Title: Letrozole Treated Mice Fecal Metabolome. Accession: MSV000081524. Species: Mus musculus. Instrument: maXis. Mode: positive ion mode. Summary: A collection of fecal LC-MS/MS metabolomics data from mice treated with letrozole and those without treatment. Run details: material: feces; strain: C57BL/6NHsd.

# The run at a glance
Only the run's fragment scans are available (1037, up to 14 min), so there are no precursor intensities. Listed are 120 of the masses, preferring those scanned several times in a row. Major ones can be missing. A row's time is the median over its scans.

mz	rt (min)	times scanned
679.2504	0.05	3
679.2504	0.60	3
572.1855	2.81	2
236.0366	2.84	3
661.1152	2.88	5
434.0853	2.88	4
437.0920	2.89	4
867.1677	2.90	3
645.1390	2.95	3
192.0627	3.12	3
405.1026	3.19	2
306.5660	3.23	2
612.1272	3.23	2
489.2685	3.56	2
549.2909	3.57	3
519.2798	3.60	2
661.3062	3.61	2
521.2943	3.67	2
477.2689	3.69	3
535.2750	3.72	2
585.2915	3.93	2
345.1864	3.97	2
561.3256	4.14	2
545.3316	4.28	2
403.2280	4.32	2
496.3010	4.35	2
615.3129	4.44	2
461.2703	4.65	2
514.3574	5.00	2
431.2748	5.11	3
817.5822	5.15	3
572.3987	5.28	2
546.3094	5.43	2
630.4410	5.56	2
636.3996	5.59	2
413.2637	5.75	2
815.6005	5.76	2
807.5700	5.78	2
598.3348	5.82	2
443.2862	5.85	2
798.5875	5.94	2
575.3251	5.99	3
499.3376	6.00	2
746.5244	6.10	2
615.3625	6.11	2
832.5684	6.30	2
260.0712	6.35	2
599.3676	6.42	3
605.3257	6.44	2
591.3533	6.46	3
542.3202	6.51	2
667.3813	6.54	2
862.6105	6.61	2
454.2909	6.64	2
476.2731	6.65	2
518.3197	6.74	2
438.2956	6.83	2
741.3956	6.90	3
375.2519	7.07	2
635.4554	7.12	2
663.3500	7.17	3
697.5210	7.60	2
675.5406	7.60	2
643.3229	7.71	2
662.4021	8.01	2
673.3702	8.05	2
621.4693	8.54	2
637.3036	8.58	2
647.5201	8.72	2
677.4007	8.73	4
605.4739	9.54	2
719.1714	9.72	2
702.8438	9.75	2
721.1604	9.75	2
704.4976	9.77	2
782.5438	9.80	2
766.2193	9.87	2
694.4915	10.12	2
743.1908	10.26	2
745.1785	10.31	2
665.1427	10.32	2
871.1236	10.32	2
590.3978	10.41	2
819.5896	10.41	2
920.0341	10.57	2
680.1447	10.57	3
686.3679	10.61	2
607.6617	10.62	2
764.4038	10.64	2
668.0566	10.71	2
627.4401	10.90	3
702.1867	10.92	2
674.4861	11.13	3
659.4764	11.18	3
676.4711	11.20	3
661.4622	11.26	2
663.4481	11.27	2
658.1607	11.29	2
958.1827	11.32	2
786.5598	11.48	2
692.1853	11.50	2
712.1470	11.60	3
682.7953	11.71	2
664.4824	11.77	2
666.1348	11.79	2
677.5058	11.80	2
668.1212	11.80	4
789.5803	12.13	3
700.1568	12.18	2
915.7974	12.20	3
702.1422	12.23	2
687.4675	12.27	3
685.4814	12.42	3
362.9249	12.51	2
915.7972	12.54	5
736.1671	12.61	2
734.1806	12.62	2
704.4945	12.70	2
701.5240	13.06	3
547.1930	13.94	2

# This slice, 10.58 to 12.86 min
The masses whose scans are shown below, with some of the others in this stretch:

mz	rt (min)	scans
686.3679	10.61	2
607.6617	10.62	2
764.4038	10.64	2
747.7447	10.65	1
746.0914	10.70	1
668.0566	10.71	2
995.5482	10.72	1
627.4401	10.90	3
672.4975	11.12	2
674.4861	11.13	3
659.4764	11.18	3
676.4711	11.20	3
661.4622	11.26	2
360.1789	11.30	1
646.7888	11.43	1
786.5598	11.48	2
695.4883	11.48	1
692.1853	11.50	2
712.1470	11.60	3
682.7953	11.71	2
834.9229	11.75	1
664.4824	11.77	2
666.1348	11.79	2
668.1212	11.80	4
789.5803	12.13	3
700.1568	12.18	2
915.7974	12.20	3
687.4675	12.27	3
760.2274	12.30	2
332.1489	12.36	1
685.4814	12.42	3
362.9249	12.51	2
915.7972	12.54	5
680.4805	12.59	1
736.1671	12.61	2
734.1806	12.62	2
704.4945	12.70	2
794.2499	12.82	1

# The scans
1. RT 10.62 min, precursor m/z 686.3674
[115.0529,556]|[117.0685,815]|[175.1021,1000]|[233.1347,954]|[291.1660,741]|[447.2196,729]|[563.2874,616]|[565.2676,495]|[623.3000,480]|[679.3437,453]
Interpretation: Low-mass fragments fit 117.0685 C9H9+, 115.0529 C9H7+. Formula: undetermined. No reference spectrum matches.

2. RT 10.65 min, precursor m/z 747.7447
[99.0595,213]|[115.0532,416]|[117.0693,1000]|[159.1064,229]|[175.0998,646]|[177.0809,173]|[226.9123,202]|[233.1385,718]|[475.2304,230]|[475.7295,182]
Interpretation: Low-mass fragments fit 117.0693 C9H9+, 115.0532 C9H7+. Formula: undetermined. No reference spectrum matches.

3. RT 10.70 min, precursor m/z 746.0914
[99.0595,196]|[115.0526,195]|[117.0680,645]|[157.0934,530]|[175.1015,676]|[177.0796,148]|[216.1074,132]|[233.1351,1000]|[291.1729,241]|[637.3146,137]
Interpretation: Low-mass fragments fit 117.0680 C9H9+, 115.0526 C9H7+. Formula: undetermined. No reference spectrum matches.

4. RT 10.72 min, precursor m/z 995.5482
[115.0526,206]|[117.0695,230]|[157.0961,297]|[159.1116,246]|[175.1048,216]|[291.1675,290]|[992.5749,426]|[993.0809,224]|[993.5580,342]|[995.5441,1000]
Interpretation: Low-mass fragments fit 117.0695 C9H9+, 115.0526 C9H7+. Formula: undetermined. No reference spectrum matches.

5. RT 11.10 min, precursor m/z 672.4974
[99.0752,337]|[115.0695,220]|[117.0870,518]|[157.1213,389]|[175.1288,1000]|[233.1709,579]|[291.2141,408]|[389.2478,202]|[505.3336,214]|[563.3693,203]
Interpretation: Low-mass fragments fit 157.1213 C9H17O2+. Formula: undetermined. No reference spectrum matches.

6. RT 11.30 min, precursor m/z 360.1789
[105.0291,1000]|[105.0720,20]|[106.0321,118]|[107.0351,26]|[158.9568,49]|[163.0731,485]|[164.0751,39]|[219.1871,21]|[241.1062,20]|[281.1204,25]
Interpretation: Best ion formula, uncertain: C20H26NO5+. Much of the strong signal is not assigned to this ion.

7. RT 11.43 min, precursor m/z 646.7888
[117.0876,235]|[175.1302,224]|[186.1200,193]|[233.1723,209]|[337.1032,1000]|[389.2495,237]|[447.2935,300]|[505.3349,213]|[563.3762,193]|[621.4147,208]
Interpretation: Formula: undetermined. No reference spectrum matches.

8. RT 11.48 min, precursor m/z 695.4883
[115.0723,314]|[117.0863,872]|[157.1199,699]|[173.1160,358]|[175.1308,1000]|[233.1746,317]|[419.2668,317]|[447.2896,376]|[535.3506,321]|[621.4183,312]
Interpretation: Low-mass fragments fit 173.1160 C9H17O3+. Formula: undetermined. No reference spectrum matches.

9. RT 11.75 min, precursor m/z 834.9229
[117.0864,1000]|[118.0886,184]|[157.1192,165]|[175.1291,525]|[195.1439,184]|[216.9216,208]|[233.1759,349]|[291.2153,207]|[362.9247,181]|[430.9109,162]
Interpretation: Formula: undetermined. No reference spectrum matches.

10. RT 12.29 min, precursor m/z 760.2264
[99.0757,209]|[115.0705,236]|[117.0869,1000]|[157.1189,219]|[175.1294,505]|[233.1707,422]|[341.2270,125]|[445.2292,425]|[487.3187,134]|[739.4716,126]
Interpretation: Best ion formula, uncertain: C32H42NO20+. A better scan would help confirm this. Much of the strong signal is not assigned to this ion.

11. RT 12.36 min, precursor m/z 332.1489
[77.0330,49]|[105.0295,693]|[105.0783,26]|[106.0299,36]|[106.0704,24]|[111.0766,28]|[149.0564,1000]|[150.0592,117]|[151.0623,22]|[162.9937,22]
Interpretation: Best ion formula, uncertain: C18H22NO5+. This spectrum alone may not be enough to confirm it. Much of the strong signal is not assigned to this ion.

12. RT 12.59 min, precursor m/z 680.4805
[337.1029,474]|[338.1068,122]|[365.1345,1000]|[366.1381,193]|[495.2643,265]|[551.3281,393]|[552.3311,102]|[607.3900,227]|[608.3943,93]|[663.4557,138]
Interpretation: Best ion formula, uncertain: C42H67NO4P+. This ion alone may not settle the call.

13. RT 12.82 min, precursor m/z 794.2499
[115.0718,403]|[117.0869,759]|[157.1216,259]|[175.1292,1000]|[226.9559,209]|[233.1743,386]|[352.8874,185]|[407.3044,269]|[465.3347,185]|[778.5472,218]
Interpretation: Low-mass fragments fit 157.1216 C9H17O2+. Formula: undetermined. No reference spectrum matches.

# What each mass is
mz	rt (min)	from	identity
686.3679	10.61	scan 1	not assigned
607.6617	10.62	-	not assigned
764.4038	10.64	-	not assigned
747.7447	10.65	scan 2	not assigned
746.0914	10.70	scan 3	not assigned
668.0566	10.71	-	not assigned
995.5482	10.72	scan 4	not assigned
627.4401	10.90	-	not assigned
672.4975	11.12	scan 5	not assigned
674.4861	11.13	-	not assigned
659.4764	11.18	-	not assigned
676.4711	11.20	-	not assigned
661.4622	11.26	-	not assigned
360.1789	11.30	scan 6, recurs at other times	tentatively C20H26NO5+ (the spectrum may be mixed) (perhaps background, or a peak's tail)
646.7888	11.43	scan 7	not assigned
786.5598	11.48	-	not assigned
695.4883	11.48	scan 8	not assigned
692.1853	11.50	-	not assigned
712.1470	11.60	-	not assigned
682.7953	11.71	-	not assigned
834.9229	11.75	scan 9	not assigned
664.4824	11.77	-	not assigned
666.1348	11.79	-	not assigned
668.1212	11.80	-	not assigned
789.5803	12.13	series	probably a PEG-type polymer or detergent, one of a series with steps of C2H4O
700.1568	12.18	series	probably a PEG-type polymer or detergent, one of a series with steps of C2H4O
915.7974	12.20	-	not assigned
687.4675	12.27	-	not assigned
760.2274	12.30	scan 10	tentatively C32H42NO20+ (the spectrum may be mixed), in a PEG-type series, so probably a contaminant
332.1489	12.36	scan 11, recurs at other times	tentatively C18H22NO5+ (the spectrum may be mixed) (perhaps background, or a peak's tail)
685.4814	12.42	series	probably a PEG-type polymer or detergent, one of a series with steps of C2H4O
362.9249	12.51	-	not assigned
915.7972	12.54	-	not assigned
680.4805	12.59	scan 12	tentatively C42H67NO4P+
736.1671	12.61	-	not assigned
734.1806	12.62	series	probably a PEG-type polymer or detergent, one of a series with steps of C2H4O
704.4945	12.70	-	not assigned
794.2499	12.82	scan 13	not assigned